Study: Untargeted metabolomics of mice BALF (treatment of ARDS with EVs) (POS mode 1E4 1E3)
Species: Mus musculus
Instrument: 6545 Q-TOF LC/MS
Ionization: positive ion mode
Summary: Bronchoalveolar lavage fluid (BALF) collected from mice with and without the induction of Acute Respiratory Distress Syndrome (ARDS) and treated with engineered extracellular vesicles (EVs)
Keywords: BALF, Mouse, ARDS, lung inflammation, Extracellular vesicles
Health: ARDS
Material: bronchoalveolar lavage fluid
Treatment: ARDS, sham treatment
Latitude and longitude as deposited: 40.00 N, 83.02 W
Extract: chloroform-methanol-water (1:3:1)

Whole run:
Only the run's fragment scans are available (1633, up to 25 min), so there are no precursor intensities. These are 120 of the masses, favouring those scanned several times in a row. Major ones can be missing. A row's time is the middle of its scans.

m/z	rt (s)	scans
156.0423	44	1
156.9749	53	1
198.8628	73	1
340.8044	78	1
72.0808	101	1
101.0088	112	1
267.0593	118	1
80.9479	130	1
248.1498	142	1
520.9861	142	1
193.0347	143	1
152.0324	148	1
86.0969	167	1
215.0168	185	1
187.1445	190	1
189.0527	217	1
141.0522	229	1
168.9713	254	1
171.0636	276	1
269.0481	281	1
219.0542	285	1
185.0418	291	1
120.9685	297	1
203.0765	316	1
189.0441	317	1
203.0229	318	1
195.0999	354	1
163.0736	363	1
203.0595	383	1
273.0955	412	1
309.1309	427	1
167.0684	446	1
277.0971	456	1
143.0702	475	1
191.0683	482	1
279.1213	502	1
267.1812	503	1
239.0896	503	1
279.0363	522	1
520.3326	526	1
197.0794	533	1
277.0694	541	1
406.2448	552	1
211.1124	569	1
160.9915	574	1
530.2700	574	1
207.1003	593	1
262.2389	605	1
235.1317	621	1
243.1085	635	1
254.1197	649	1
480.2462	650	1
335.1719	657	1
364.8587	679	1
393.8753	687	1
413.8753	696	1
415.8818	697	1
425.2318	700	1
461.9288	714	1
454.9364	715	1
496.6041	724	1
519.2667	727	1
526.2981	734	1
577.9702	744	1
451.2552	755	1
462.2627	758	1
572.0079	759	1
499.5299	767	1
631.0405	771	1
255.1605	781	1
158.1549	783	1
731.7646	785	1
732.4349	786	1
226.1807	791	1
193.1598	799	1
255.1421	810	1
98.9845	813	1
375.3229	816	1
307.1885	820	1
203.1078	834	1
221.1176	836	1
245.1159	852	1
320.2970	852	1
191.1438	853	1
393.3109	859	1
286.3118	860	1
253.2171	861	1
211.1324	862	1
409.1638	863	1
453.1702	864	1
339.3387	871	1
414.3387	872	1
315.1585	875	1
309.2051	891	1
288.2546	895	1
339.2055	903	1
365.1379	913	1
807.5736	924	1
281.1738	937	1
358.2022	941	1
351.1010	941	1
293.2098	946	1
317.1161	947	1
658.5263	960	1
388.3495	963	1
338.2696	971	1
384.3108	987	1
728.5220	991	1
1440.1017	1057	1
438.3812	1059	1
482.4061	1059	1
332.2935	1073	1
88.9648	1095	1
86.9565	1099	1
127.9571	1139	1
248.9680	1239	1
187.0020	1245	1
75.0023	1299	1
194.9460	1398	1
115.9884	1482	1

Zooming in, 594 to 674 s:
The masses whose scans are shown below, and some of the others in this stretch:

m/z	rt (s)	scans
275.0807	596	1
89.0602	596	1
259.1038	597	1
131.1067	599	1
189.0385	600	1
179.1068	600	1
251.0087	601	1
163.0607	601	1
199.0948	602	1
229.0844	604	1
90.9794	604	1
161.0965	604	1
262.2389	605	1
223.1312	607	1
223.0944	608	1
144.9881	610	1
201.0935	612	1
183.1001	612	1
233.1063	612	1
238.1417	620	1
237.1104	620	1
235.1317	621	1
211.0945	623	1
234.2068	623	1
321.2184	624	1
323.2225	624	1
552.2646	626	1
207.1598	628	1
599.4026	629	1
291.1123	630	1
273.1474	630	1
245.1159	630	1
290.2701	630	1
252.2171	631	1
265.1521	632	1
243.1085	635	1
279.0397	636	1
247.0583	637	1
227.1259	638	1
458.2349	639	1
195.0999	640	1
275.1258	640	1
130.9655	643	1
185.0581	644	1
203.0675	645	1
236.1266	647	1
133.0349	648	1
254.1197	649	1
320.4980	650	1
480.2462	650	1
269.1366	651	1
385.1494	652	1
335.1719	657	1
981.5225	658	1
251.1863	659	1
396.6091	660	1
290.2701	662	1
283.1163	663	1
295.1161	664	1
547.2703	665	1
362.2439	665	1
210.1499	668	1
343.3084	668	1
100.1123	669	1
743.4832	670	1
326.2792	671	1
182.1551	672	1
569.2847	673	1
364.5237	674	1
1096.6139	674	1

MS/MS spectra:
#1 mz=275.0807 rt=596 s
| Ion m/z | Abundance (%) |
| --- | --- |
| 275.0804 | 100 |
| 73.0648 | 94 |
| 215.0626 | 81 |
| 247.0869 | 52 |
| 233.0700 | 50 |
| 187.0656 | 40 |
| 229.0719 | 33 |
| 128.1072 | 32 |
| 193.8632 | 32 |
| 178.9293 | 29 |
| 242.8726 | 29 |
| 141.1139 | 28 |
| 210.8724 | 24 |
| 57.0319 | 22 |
Neutral losses: C2H2O to 233.0700.

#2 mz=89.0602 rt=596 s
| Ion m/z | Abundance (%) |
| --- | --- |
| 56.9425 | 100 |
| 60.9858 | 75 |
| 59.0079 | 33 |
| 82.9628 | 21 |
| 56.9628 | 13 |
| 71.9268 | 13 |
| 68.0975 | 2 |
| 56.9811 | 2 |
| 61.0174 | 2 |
Ion formula C4H9O2+; adduct and structure open. A better scan would help confirm this. Some main peaks are unassigned, so the spectrum may be mixed.

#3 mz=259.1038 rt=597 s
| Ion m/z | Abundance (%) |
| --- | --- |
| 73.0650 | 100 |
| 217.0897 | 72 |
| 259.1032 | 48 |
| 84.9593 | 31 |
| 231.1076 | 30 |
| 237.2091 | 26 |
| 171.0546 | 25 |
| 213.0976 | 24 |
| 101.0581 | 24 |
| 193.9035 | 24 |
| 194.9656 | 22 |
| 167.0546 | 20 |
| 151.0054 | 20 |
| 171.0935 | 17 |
Neutral losses: CO to 231.1076, CH2O2 to 213.0976.

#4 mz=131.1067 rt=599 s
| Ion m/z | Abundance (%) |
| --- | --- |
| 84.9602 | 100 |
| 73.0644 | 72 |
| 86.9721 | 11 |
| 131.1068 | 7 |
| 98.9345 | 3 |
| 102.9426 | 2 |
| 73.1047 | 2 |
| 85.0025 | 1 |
C7H15O2+; most likely C7H14O2 as [M+H]+. No structure assigned.

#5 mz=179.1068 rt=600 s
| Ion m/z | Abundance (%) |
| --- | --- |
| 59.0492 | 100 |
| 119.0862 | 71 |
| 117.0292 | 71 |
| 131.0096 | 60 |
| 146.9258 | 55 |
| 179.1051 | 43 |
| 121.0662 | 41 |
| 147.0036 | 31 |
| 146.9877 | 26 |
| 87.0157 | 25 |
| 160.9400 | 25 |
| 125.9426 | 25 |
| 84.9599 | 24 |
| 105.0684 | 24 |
C11H15O2+; most likely C11H14O2 as [M+H]+. No structure assigned. Some main peaks are unassigned, so the spectrum may be mixed.

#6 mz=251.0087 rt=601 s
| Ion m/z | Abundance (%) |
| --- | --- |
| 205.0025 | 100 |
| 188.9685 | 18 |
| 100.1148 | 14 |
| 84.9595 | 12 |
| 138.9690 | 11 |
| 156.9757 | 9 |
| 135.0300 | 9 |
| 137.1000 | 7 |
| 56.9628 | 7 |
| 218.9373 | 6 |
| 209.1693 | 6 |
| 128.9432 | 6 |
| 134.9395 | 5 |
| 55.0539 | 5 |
Ranked ion formulas (unconfirmed): C4H13O8P2+, score 0.16. Neutral losses: CH2O2 to 205.0025.

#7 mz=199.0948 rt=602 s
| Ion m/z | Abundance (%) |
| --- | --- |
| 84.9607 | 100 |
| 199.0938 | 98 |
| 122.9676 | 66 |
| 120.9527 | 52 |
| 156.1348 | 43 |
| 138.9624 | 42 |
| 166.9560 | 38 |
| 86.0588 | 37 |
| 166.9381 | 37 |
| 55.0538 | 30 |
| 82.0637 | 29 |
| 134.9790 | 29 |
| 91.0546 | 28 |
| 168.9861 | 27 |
Ion formula C8H16NaO4+; adduct and structure open. Another ion of the same compound would help confirm this. Some main peaks are unassigned, so the spectrum may be mixed.

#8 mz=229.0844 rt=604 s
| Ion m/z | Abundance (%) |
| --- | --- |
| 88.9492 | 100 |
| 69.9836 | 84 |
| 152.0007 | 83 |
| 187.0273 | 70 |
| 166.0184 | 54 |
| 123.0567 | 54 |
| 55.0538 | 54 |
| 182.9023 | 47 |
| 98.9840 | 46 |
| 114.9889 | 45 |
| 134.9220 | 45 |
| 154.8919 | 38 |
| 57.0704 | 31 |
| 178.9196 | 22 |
Tentative composition C12H14NaO3+. Another ion of the same compound would help confirm this. Some main peaks are unassigned, so the spectrum may be mixed.

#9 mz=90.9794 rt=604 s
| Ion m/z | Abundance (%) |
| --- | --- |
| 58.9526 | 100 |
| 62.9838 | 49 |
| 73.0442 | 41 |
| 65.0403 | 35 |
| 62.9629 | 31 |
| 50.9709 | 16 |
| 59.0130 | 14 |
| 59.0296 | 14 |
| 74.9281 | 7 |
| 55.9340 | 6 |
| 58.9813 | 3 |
Reads as inorganic or metal-containing ion.

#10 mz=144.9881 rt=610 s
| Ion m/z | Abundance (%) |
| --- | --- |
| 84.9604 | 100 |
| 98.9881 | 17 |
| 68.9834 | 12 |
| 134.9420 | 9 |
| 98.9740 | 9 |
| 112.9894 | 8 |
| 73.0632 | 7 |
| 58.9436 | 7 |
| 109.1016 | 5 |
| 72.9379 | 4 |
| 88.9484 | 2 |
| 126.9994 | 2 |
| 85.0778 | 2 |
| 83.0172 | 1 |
Reads as inorganic or metal-containing ion. A better scan would help confirm this.

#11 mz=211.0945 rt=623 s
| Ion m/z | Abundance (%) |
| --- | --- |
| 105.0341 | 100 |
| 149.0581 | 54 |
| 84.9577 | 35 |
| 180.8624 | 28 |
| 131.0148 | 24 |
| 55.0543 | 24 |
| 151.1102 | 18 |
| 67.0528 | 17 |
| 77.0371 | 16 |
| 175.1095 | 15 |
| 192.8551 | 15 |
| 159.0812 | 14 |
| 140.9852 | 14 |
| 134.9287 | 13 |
Tentative composition C9H16NaO4+. Another ion of the same compound would help confirm this.
Peaks:
- m/z 149.0581 C7H10NaO2+ loss of C2H6O2
- m/z 105.0341 C7H5O+
- m/z 55.0543 C4H7+ loss of C5H9NaO4

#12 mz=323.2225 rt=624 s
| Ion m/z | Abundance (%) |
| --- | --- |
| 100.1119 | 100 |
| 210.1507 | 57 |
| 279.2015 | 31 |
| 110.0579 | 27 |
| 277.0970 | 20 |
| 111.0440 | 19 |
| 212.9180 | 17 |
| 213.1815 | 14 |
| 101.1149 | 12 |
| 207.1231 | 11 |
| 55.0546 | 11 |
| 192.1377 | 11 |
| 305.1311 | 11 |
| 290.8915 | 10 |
Unknown.

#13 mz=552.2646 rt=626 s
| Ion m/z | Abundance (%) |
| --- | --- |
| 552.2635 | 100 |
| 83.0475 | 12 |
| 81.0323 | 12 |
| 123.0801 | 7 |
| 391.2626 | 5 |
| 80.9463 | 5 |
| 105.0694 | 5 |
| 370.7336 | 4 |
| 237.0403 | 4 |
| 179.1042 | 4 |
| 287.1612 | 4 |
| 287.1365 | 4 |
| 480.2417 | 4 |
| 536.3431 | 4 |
Unassigned.

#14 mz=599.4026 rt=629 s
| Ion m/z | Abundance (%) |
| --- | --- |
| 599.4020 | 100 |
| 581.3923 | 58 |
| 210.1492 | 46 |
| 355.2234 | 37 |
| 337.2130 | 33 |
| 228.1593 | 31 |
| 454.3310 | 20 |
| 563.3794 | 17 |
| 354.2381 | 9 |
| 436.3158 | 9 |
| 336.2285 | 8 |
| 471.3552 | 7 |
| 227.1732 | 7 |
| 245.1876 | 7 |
C30H55N4O8+; most likely C30H54N4O8 as [M+H]+. No structure assigned.
Structure candidates for C30H54N4O8 [M+H]+, most likely first:
- O=C(O)CCCCC(=O)NCCCCCCNC(=O)CCCCC(=O)NCCCCCCNC(=O)CCCCC(=O)O (in silico) (0.10)
- not listed (0.90)
Peaks:
- m/z 599.4020 C30H55N4O8+ (precursor)
- m/z 581.3923 C30H53N4O7+ loss of H2O
- m/z 563.3794 C30H51N4O6+ loss of 2 H2O
- m/z 454.3310 C29H44NO3+
- m/z 436.3158 C24H42N3O4+ loss of C6H13NO4
- m/z 355.2234 C18H31N2O5+
- m/z 354.2381 C18H32N3O4+
- m/z 337.2130 C18H29N2O4+
- m/z 336.2285 C18H30N3O3+
- m/z 245.1876 C12H25N2O3+
- m/z 228.1593 C12H22NO3+
- m/z 210.1492 C12H20NO2+

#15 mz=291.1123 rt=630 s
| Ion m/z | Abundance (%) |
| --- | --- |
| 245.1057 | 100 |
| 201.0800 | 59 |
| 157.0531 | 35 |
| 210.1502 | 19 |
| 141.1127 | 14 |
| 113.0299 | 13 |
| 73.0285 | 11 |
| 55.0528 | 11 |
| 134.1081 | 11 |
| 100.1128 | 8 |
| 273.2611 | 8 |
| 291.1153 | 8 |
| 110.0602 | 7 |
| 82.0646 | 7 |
Ranked ion formulas (unconfirmed): C10H19N4O4S+, score 0.44. Neutral losses: CH2O2 to 245.1057.

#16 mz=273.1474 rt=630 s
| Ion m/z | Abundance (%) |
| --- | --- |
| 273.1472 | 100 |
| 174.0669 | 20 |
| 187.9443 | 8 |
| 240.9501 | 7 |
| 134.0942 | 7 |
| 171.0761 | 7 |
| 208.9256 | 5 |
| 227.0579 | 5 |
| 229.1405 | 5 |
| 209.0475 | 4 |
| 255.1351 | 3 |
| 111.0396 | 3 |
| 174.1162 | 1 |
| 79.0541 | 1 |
Neutral losses: H2O to 255.1351.

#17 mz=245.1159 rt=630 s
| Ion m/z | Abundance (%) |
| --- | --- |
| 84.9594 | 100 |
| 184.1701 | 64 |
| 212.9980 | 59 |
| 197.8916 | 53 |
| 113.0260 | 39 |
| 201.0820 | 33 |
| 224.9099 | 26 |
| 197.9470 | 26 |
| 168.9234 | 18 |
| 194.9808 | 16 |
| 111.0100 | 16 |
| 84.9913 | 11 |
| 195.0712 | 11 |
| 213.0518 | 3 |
Ion formula C10H22KO4+; adduct and structure open. Another ion of the same compound would help confirm this. Some main peaks are unassigned, so the spectrum may be mixed.

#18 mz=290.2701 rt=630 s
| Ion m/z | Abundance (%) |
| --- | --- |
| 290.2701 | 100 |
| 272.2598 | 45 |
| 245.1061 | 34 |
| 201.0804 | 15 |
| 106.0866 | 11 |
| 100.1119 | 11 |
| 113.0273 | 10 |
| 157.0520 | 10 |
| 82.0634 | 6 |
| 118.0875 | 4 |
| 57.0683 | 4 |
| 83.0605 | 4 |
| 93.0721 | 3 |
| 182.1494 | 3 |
Tentative composition C16H36NO3+.

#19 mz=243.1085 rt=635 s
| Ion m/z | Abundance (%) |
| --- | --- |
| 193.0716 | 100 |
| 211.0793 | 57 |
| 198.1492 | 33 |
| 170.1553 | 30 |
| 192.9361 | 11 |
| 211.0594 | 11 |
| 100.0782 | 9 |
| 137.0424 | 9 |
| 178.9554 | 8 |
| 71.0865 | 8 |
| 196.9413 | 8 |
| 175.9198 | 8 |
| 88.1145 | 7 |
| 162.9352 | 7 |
No confident match or formula.

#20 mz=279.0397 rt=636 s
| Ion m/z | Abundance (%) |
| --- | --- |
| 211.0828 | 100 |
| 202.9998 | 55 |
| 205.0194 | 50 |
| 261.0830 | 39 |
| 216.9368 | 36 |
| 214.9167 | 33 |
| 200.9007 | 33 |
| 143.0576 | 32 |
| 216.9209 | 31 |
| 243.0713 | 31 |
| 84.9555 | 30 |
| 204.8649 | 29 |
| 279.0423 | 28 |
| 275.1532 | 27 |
No annotation.

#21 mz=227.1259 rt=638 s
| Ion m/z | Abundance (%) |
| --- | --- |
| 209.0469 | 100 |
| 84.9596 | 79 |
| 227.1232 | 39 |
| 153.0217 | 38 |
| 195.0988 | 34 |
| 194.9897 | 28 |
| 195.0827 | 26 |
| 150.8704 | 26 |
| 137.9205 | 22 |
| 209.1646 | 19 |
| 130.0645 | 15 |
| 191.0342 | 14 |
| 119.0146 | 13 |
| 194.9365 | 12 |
Neutral losses: CH4O to 195.0988.

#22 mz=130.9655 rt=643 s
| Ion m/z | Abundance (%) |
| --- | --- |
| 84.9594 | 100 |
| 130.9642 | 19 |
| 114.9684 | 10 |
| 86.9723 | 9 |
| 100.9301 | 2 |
Reads as inorganic or metal-containing ion. A better scan would help confirm this.

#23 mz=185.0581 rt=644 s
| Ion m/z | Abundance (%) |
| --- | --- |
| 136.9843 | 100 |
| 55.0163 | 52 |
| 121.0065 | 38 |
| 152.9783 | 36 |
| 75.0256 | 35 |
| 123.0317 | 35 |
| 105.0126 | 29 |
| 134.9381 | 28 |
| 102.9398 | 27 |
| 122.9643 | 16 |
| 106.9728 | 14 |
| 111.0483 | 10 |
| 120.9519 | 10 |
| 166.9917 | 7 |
Tentative composition C10H10NaO2+. Another ion of the same compound would help confirm this. Some main peaks are unassigned, so the spectrum may be mixed.

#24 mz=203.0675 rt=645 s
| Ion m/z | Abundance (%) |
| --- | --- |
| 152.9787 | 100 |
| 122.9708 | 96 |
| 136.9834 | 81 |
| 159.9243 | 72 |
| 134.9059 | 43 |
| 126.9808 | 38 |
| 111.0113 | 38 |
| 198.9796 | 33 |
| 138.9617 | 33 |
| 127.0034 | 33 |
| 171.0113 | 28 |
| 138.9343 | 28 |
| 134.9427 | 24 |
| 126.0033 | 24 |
No annotation.

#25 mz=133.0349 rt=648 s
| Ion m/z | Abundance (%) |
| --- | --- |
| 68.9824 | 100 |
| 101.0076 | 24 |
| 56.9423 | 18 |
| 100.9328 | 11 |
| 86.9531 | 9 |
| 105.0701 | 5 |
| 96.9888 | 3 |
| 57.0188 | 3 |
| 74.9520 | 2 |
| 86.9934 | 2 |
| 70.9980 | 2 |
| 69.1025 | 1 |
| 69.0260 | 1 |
Probably not a sample metabolite as such: magnesium adduct ion, MgC3H9O4+.

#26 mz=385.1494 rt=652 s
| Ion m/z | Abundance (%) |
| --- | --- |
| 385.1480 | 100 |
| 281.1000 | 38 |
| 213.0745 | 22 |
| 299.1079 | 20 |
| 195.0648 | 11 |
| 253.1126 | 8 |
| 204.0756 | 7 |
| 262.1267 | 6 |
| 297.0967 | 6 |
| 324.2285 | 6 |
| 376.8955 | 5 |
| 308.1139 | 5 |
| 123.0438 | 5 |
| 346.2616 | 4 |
Tentative composition C16H26NaO9+. A better scan would help confirm this.
Peaks:
- m/z 385.1480 C16H26NaO9+ (precursor)
- m/z 299.1079 C12H20NaO7+ loss of C4H6O2
- m/z 297.0967 C14H17O7+
- m/z 204.0756 C10H13NaO3+•
- m/z 195.0648 C10H11O4+
- m/z 123.0438 C7H7O2+

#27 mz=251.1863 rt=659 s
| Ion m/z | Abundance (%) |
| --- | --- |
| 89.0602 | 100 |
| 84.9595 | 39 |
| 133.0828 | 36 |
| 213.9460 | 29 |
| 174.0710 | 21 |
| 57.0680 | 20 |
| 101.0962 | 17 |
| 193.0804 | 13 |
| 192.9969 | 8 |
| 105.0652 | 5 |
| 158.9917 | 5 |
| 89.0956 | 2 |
Ion formula C12H27O5+; adduct and structure open. A better scan would help confirm this. Some main peaks are unassigned, so the spectrum may be mixed.

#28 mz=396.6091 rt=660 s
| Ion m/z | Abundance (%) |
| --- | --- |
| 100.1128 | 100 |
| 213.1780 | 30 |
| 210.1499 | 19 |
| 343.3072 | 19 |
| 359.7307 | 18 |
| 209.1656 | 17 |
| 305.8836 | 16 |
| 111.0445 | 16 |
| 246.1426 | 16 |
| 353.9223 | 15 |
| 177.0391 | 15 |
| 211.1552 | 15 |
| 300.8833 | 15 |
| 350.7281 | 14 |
Unassigned.

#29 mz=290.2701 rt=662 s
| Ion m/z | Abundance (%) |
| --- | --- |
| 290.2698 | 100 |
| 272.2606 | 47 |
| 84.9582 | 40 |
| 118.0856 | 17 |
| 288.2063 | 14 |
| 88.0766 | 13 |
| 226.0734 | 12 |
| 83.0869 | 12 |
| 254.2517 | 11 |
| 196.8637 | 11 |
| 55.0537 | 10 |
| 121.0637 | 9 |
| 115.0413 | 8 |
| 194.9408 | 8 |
C16H36NO3+; most likely C16H35NO3 as [M+H]+. No structure assigned.

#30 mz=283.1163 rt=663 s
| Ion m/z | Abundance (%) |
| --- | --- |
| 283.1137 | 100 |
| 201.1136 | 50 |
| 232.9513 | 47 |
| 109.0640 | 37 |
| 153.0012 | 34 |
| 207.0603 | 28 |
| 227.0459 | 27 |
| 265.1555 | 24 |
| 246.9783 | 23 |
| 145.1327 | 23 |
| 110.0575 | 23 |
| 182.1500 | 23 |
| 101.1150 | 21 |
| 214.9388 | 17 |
Unknown.

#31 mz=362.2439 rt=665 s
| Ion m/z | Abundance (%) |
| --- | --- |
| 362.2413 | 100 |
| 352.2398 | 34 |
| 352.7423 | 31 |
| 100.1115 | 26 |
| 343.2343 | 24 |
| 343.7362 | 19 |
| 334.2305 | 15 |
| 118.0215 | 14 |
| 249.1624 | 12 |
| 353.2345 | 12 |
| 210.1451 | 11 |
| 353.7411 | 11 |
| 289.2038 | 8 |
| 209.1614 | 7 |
No annotation.

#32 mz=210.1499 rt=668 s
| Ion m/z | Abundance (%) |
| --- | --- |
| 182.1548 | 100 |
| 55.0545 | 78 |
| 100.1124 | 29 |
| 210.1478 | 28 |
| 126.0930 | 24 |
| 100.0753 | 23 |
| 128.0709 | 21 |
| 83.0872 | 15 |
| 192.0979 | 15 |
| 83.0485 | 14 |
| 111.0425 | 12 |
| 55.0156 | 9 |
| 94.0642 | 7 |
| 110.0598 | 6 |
Ion formula C12H20NO2+; adduct and structure open.
Peaks:
- m/z 210.1478 C12H20NO2+ (precursor)
- m/z 182.1548 C11H20NO+ loss of CO
- m/z 128.0709 C6H10NO2+ loss of C6H10
- m/z 110.0598 C6H8NO+ loss of C6H12O
- m/z 100.1124 C6H14N+ loss of C6H6O2
- m/z 100.0753 C5H10NO+ loss of C7H10O
- m/z 94.0642 C6H8N+ loss of C6H12O2
- m/z 83.0485 C5H7O+ loss of C7H13NO
- m/z 55.0545 C4H7+ loss of C8H13NO2

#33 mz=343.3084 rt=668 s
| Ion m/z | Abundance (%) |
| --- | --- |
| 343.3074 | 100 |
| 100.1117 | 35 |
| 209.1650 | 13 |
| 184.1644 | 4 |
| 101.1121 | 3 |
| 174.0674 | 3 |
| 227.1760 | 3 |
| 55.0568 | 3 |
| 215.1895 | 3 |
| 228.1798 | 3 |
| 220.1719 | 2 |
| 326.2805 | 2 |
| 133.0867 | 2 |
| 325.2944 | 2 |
Ranked ion formulas (unconfirmed): C18H39N4O2+, score 0.65. If right, neutral C18H38N4O2, [M+H]+. If C18H39N4O2+: assigned ions: 326.2805 C18H36N3O2+, 325.2944 C18H37N4O+, 227.1760 C12H23N2O2+, 100.1117 C6H14N+.

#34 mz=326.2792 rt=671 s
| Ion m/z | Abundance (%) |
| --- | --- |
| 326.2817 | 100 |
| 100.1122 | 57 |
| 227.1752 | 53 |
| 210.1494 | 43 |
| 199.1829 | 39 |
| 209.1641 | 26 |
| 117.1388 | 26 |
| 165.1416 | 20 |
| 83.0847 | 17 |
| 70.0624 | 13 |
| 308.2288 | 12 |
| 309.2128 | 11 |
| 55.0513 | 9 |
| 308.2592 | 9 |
No confident match or formula.

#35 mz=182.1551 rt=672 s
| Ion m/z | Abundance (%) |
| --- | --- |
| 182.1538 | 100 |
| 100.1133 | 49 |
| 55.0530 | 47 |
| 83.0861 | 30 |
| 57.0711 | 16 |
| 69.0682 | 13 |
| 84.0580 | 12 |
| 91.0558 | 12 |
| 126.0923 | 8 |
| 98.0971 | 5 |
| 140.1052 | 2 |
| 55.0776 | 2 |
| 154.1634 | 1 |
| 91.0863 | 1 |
Tentative composition C11H20NO+. A better scan would help confirm this.

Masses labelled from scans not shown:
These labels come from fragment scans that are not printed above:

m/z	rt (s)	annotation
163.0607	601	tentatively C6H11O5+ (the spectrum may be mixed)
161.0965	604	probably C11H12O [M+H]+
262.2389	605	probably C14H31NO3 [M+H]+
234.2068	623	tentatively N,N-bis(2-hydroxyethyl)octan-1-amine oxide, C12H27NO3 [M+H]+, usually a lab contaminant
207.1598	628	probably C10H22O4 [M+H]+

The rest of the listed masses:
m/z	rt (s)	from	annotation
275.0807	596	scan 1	unlabelled
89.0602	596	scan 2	probably C4H9O2+ (the spectrum may be mixed)
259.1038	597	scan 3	unlabelled
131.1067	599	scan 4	probably C7H14O2 [M+H]+
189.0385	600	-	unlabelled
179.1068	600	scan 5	probably C11H14O2 [M+H]+ (the spectrum may be mixed)
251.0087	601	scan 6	unlabelled
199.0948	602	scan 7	probably C8H16NaO4+ (the spectrum may be mixed)
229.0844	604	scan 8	tentatively C12H14NaO3+ (the spectrum may be mixed)
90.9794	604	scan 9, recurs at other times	probably an inorganic or metal-containing ion (perhaps background, or a peak's tail)
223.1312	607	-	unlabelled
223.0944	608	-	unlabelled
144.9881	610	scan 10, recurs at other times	probably an inorganic or metal-containing ion (perhaps background, or a peak's tail)
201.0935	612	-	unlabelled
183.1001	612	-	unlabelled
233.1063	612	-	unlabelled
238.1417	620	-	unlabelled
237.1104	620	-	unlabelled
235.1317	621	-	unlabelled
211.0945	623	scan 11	tentatively C9H16NaO4+
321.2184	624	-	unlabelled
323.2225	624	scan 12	unlabelled
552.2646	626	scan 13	unlabelled
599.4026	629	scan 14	probably C30H54N4O8 [M+H]+
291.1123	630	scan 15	unlabelled
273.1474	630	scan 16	unlabelled
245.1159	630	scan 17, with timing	probably [M+K]+ of the molecule that gives 207.1598 (C10H22O4)
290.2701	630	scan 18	tentatively C16H36NO3+
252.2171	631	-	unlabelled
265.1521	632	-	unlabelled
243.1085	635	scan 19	unlabelled
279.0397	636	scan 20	unlabelled
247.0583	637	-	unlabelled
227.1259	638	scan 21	unlabelled
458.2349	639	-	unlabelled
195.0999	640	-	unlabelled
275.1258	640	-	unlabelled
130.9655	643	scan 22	probably an inorganic or metal-containing ion
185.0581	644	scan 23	tentatively C10H10NaO2+ (the spectrum may be mixed)
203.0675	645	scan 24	unlabelled
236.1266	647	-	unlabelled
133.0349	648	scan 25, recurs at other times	probably a magnesium adduct ion (perhaps background, or a peak's tail)
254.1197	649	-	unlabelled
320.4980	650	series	probably an ethoxylated polymer, in a series with steps of C2H4O
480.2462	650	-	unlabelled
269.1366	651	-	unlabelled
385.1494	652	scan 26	tentatively C16H26NaO9+
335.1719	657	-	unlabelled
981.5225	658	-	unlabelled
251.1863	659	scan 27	probably C12H27O5+ (the spectrum may be mixed)
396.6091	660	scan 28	unlabelled
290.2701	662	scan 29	probably C16H35NO3 [M+H]+
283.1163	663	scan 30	unlabelled
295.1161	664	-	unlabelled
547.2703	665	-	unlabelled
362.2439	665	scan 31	unlabelled
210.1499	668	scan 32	C12H20NO2+
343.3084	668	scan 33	unlabelled
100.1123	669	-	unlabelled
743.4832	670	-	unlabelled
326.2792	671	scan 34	unlabelled
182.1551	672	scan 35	tentatively C11H20NO+
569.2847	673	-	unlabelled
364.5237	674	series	probably an ethoxylated polymer, in a series with steps of C2H4O
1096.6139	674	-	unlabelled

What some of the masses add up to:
- At 628 s, 2 masses probably come from one molecule, C10H22O4: 207.1598 [M+H]+ and 245.1159 [M+K]+.